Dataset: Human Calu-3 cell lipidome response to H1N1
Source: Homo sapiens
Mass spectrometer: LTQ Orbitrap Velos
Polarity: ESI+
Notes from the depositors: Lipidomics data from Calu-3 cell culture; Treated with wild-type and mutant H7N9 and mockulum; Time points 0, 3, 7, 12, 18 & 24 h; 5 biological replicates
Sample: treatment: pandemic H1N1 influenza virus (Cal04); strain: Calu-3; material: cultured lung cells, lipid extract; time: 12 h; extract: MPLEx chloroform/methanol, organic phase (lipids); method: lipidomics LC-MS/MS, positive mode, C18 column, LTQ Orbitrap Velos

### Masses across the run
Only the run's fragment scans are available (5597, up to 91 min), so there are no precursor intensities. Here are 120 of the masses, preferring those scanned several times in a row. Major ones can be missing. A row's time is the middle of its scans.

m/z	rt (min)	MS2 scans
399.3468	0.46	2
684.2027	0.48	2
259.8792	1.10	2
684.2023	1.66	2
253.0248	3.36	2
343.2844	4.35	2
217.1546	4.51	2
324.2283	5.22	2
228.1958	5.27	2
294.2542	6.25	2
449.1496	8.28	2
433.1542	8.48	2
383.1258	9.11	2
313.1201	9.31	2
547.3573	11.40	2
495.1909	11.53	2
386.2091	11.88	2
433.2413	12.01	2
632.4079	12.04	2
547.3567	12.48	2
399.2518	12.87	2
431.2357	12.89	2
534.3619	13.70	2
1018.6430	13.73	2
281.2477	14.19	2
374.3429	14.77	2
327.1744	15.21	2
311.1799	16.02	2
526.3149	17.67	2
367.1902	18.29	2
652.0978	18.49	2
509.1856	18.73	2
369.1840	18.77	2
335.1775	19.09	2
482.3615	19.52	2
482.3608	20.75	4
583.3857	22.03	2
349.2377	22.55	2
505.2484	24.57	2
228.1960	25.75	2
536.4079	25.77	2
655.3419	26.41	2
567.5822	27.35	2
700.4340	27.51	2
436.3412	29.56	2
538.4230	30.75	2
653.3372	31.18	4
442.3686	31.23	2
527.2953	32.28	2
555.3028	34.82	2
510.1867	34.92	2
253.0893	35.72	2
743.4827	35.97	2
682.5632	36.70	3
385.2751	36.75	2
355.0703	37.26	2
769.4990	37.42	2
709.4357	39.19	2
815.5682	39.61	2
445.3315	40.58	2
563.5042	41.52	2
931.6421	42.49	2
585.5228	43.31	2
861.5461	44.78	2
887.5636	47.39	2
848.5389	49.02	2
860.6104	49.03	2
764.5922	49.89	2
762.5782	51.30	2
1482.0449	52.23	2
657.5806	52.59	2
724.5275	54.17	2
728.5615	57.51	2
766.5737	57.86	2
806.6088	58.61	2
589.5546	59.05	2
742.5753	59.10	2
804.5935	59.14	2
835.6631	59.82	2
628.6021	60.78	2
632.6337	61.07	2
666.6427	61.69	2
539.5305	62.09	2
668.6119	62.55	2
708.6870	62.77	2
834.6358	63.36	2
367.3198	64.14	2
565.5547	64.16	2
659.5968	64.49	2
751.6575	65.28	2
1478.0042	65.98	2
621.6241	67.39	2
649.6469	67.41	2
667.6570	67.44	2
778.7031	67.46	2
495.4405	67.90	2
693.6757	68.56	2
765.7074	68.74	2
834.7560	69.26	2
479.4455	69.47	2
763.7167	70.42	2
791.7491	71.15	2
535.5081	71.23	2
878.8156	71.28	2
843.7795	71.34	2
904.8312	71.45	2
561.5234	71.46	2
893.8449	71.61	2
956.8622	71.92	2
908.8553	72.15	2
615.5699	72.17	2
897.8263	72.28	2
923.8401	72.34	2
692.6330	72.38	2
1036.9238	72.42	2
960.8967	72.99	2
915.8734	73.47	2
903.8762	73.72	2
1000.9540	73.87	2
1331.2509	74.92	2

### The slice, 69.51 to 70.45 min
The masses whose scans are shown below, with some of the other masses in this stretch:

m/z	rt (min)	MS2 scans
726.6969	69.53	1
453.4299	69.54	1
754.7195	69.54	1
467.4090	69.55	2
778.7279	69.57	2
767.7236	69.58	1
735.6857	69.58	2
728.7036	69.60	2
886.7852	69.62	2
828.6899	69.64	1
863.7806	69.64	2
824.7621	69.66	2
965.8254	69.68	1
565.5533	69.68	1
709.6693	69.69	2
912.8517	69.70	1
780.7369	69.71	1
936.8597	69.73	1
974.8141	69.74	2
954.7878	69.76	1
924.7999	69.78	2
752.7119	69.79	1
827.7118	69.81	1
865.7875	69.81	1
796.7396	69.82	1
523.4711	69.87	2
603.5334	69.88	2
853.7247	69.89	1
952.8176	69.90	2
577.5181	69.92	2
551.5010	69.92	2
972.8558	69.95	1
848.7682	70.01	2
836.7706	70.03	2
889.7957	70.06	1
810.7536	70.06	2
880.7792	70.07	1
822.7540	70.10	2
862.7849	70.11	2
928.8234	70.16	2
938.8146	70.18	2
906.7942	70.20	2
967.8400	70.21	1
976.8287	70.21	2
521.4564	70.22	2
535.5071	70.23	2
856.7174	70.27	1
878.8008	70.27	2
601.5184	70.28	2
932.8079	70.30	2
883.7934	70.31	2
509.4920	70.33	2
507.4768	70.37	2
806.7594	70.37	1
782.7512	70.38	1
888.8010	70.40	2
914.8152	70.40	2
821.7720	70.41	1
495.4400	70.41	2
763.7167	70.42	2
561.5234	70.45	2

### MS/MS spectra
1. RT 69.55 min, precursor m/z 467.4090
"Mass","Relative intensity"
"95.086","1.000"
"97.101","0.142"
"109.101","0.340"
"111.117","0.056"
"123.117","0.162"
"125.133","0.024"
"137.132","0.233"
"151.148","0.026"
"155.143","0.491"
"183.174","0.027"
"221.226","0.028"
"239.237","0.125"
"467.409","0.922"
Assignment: Best ion formula, uncertain: C29H55O4+.
Peak formulas, by exact mass: 467.409 C29H55O4+ precursor; 239.237 C16H31O+; 155.143 C10H19O+; 137.132 C10H17+; 123.117 C9H15+; 111.117 C8H15+; 109.101 C8H13+; 97.101 C7H13+; 95.086 C7H11+

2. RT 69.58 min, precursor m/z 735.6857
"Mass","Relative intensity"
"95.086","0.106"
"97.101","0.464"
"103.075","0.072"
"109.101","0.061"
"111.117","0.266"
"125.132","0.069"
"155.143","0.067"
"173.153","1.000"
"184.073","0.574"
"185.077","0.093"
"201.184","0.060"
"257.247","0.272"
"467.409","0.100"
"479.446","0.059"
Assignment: Small ions: 125.132 C9H17+, 111.117 C8H15+, 109.101 C8H13+, 103.075 C5H11O2+, 97.101 C7H13+, 95.086 C7H11+. No formula scored well. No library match.

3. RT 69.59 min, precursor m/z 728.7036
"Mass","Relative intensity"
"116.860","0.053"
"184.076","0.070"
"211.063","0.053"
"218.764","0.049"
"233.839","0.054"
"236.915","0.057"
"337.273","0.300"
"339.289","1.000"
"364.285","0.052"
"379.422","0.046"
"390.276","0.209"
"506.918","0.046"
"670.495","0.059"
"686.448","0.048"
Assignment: Ranked ion formulas (unconfirmed): C47H90N3O2+, score 0.36. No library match.

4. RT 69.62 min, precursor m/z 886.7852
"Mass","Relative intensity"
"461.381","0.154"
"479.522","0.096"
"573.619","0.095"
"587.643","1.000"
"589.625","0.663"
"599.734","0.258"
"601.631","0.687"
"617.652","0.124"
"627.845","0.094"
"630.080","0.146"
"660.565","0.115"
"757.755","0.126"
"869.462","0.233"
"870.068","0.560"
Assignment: Best ion formula, uncertain: C56H104NO6+.

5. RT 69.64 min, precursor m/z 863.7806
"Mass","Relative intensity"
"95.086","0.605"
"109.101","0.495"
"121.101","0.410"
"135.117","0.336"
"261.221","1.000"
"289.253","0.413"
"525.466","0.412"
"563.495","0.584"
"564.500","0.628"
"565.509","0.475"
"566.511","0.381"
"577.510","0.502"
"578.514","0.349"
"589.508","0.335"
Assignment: Small ions: 135.117 C10H15+, 121.101 C9H13+, 109.101 C8H13+, 95.086 C7H11+. No formula scored well. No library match. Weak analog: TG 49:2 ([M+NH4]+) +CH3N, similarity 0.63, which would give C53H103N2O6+.

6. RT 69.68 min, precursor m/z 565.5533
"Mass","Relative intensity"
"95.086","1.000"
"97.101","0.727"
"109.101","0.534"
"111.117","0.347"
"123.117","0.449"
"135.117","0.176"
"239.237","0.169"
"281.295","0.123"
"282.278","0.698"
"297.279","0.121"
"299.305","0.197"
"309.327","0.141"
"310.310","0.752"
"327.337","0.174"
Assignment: Small ions: 135.117 C10H15+, 123.117 C9H15+, 111.117 C8H15+, 109.101 C8H13+, 97.101 C7H13+, 95.086 C7H11+. No formula scored well. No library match.

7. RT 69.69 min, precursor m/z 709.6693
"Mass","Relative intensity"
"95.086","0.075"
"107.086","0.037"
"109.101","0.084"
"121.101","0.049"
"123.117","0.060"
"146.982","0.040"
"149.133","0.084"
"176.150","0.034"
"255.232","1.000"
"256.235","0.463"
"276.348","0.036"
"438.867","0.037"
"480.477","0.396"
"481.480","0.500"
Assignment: Best ion formula, uncertain: C45H89O5+. Another ion of the same compound would help confirm this.

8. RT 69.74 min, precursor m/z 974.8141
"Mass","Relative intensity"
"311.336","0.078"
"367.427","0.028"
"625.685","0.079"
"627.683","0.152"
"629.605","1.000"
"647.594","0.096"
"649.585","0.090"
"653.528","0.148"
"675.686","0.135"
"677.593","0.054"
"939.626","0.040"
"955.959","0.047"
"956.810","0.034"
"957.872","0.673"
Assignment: Best ion formula, uncertain: C63H108NO6+.
Peak formulas, by exact mass: 647.594 C42H79O4+; 627.683 C45H87+

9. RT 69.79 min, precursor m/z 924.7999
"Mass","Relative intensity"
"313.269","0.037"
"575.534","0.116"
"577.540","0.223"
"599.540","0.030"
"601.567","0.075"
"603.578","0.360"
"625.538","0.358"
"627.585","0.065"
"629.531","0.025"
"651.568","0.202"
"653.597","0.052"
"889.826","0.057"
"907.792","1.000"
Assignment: Best ion formula, uncertain: C59H106NO6+.

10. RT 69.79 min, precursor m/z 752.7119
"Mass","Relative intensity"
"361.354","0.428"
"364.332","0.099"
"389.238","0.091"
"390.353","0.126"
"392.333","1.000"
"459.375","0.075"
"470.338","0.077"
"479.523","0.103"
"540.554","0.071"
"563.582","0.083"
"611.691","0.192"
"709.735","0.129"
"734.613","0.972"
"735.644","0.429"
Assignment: Best ion formula, uncertain: C47H94NO5+.

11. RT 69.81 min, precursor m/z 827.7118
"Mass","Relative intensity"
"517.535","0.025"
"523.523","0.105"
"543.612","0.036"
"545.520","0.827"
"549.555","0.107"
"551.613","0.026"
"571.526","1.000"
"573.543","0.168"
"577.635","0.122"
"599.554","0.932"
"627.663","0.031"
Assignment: Best ion formula, uncertain: C51H96NaO6+. Another ion of the same compound would help confirm this.

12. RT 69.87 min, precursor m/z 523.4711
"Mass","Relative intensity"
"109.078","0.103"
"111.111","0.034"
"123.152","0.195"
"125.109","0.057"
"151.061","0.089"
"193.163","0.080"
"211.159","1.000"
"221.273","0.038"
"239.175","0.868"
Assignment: Composition C33H63O4+; not identified further. This scan alone may not settle the call.

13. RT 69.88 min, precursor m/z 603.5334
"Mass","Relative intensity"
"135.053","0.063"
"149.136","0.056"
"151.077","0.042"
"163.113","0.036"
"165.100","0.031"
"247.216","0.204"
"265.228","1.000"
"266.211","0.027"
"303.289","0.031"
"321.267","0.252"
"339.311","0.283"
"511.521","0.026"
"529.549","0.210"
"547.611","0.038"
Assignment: Composition C39H71O4+; not identified further. This scan alone may not settle the call.

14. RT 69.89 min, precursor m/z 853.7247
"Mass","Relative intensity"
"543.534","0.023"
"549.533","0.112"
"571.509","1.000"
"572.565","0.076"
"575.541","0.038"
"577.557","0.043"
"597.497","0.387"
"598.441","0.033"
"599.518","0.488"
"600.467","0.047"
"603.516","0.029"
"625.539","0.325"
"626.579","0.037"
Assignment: Best ion formula, uncertain: C53H98NaO6+.
Peak formulas, by exact mass: 577.557 C38H73O3+

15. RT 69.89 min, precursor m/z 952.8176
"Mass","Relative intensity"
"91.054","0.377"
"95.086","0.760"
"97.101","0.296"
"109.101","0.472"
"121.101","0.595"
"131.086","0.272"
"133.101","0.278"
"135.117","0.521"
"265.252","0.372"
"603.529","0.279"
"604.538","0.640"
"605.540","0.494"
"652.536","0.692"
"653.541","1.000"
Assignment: Best ion formula, uncertain: C61H108NO6+. What was isolated is the M+2 isotope of that ion.

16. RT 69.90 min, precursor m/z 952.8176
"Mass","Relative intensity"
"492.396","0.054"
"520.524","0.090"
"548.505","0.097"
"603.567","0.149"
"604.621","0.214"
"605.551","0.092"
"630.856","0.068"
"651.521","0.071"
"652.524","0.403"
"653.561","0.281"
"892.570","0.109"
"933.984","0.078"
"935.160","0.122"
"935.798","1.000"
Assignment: Best ion formula, uncertain: C61H108NO6+. What was isolated is the M+2 isotope of that ion.

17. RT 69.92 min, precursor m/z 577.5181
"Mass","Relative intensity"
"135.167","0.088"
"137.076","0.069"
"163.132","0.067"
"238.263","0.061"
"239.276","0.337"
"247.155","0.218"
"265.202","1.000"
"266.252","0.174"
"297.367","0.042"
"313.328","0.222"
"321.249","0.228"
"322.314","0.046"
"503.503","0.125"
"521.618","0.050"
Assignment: Composition C37H69O4+; not identified further. This scan alone may not settle the call.

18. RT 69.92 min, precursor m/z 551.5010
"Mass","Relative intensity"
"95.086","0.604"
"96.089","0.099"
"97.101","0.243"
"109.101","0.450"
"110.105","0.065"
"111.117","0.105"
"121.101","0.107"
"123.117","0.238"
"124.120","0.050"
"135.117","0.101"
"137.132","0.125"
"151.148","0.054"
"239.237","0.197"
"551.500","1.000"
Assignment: Small ions: 151.148 C11H19+, 137.132 C10H17+, 135.117 C10H15+, 123.117 C9H15+, 121.101 C9H13+, 111.117 C8H15+, 109.101 C8H13+, 97.101 C7H13+, 95.086 C7H11+. Ranked ion formulas (unconfirmed): C35H67O4+, score 0.23. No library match. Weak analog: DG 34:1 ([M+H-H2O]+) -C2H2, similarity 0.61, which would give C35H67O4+.

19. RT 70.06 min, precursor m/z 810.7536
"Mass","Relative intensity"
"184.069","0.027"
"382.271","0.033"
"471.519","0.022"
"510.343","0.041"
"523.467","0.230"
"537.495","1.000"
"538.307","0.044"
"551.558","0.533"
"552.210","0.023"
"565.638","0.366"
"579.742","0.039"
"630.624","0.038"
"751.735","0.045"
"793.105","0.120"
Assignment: Composition C50H100NO6+; not identified further.

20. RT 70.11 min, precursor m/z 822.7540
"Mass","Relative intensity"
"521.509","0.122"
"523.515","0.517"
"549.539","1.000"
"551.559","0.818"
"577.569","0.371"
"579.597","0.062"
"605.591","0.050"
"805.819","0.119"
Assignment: Composition C51H100NO6+; not identified further. This scan alone may not settle the call.

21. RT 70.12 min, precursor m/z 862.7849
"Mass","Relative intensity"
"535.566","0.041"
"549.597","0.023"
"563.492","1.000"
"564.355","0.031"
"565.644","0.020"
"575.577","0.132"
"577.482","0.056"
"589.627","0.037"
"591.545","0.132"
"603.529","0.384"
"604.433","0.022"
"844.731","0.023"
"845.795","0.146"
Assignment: Composition C54H104NO6+; not identified further. Likely class: Glycerolipids.
Peak formulas, by exact mass: 577.482 C36H65O5+; 575.577 C39H75O2+; 563.492 C35H65NO4+•

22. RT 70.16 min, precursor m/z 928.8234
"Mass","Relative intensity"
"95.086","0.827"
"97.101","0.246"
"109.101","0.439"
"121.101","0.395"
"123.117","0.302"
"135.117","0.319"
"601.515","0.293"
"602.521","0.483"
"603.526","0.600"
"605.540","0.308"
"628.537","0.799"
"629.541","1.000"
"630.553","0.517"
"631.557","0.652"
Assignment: Best ion formula, uncertain: C59H108NO6+. What was isolated is the M+2 isotope of that ion.

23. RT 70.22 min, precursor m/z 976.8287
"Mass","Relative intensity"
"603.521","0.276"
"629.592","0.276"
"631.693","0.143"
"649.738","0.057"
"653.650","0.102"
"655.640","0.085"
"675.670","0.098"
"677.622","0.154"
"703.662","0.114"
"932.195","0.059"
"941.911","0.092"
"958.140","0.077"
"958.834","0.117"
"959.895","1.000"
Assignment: Composition C63H110NO6+; not identified further. This scan alone may not settle the call.

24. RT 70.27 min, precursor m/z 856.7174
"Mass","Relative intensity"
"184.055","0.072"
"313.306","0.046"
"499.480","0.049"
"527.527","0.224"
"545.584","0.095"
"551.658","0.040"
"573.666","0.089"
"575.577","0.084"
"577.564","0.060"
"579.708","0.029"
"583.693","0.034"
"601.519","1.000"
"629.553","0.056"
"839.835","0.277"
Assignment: Best ion formula, uncertain: C50H99NO7P+. This scan alone may not settle the call.
Peak formulas, by exact mass: 575.577 C39H75O2+

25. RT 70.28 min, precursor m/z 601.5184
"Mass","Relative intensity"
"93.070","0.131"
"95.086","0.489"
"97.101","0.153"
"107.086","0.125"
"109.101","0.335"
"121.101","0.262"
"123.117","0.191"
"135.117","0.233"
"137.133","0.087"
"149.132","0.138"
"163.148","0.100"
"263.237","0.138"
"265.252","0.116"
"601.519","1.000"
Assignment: Ion C39H69O4+, likely [M+H-H2O]+ of C39H70O5; structure open.
Peak formulas, by exact mass: 601.519 C39H69O4+ precursor; 265.252 C18H33O+; 263.237 C18H31O+; 163.148 C12H19+; 149.132 C11H17+; 137.133 C10H17+; 135.117 C10H15+; 123.117 C9H15+; 121.101 C9H13+; 109.101 C8H13+; 107.086 C8H11+; 97.101 C7H13+; 95.086 C7H11+; 93.070 C7H9+

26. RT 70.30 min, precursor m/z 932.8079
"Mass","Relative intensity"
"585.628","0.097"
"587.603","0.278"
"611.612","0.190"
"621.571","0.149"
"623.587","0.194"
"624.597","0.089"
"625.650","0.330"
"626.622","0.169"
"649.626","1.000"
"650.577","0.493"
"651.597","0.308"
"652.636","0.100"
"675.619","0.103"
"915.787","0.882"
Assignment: Best ion formula, uncertain: C61H106NO5+.
Peak formulas, by exact mass: 675.619 C43H81NO4+•; 651.597 C44H77NO2+•; 649.626 C46H81O+; 626.622 C43H80NO+; 625.650 C41H85O3+; 611.612 C43H79O+

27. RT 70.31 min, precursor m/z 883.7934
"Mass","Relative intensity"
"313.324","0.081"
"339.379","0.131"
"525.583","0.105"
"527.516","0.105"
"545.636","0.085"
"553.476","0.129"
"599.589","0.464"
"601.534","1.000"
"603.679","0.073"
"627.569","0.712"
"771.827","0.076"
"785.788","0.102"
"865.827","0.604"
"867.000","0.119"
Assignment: Best ion formula, uncertain: C57H104NO5+. What was isolated is the M+1 isotope of that ion.

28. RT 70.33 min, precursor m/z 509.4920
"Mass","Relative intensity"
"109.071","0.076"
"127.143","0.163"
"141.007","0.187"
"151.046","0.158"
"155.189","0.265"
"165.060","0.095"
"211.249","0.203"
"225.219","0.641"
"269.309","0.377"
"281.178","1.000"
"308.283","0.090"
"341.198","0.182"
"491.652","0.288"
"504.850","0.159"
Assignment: Best ion formula, uncertain: C33H65O3+. This scan alone may not settle the call.

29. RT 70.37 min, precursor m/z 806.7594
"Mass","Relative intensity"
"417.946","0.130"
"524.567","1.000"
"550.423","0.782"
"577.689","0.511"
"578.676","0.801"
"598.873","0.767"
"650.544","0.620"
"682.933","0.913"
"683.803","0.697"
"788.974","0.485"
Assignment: Best ion formula, uncertain: C51H100NO5+. Much of the strong signal is not assigned to this ion.

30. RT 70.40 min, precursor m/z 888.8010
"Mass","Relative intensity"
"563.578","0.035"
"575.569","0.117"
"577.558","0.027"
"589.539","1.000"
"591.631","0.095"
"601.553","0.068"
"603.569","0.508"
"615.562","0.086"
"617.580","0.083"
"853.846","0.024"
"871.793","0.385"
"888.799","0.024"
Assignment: Best ion formula, uncertain: C56H106NO6+.
Peak formulas, by exact mass: 888.799 C56H106NO6+ precursor; 603.569 C40H75O3+; 601.553 C40H73O3+; 589.539 C35H73O6+

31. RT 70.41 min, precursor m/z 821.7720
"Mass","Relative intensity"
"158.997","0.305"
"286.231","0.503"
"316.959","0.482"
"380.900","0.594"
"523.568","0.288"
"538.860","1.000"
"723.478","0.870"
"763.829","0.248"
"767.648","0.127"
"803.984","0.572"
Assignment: Best ion formula, uncertain: C51H101N2O5+. Another ion of the same compound would help confirm this. Much of the strong signal is not assigned to this ion.

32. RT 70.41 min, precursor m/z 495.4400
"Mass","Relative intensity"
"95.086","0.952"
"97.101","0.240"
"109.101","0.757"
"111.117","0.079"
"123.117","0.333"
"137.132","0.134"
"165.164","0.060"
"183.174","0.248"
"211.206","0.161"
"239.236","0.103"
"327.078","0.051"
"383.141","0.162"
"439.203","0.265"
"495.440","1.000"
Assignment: Best ion formula, uncertain: C31H59O4+.
Peak formulas, by exact mass: 495.440 C31H59O4+ precursor; 239.236 C16H31O+; 211.206 C14H27O+; 183.174 C12H23O+; 165.164 C12H21+; 137.132 C10H17+; 123.117 C9H15+; 111.117 C8H15+; 109.101 C8H13+; 97.101 C7H13+; 95.086 C7H11+

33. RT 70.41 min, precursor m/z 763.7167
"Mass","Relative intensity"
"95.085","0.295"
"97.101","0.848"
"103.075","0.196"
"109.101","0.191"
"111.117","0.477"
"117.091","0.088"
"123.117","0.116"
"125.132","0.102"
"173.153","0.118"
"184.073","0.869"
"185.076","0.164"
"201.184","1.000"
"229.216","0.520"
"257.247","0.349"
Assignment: Small ions: 125.132 C9H17+, 123.117 C9H15+, 111.117 C8H15+, 109.101 C8H13+, 97.101 C7H13+, 95.085 C7H11+. No formula scored well. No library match.

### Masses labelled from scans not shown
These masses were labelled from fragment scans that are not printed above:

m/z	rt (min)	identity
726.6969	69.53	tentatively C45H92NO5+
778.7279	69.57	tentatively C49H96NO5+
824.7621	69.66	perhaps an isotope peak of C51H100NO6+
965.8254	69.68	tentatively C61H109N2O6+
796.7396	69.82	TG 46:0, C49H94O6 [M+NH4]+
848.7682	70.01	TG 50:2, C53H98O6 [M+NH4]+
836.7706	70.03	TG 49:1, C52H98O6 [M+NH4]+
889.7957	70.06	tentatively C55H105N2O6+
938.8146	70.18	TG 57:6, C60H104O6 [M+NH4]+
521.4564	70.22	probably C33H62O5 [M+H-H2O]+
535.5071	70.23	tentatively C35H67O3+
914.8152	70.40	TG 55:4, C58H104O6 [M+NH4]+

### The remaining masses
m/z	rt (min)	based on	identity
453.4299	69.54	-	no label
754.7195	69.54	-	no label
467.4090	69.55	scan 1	tentatively C29H55O4+
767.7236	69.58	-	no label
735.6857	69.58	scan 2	no label
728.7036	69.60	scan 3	no label
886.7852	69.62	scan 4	tentatively C56H104NO6+
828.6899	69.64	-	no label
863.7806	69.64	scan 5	no label
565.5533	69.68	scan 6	no label
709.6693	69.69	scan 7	tentatively C45H89O5+
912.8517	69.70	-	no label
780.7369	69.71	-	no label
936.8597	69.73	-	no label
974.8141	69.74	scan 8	tentatively C63H108NO6+
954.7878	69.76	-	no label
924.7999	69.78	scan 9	tentatively C59H106NO6+
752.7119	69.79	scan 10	tentatively C47H94NO5+
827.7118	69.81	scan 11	tentatively C51H96NaO6+
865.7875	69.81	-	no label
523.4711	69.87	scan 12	probably C33H63O4+
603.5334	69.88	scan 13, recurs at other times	probably C39H71O4+ (perhaps background, or a peak's tail)
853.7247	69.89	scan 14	tentatively C53H98NaO6+
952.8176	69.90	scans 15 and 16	perhaps an isotope peak of C61H108NO6+
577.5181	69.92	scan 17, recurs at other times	probably C37H69O4+ (perhaps background, or a peak's tail)
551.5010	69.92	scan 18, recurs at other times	no label (perhaps background, or a peak's tail)
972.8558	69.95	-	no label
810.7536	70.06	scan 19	probably C50H100NO6+
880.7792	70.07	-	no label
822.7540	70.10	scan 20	probably C51H100NO6+
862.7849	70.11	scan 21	C54H104NO6+
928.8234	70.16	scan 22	perhaps an isotope peak of C59H108NO6+
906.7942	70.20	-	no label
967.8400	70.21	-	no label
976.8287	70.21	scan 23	probably C63H110NO6+
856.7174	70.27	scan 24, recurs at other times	tentatively C50H99NO7P+ (perhaps background, or a peak's tail)
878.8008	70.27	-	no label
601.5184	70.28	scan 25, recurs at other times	probably C39H70O5 [M+H-H2O]+ (perhaps background, or a peak's tail)
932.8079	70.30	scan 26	tentatively C61H106NO5+
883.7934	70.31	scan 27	perhaps an isotope peak of C57H104NO5+
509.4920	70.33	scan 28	tentatively C33H65O3+
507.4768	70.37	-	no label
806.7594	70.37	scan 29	tentatively C51H100NO5+ (the spectrum may be mixed)
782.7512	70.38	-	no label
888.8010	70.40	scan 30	tentatively C56H106NO6+
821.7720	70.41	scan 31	tentatively C51H101N2O5+ (the spectrum may be mixed)
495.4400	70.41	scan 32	tentatively C31H59O4+
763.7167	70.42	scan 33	no label
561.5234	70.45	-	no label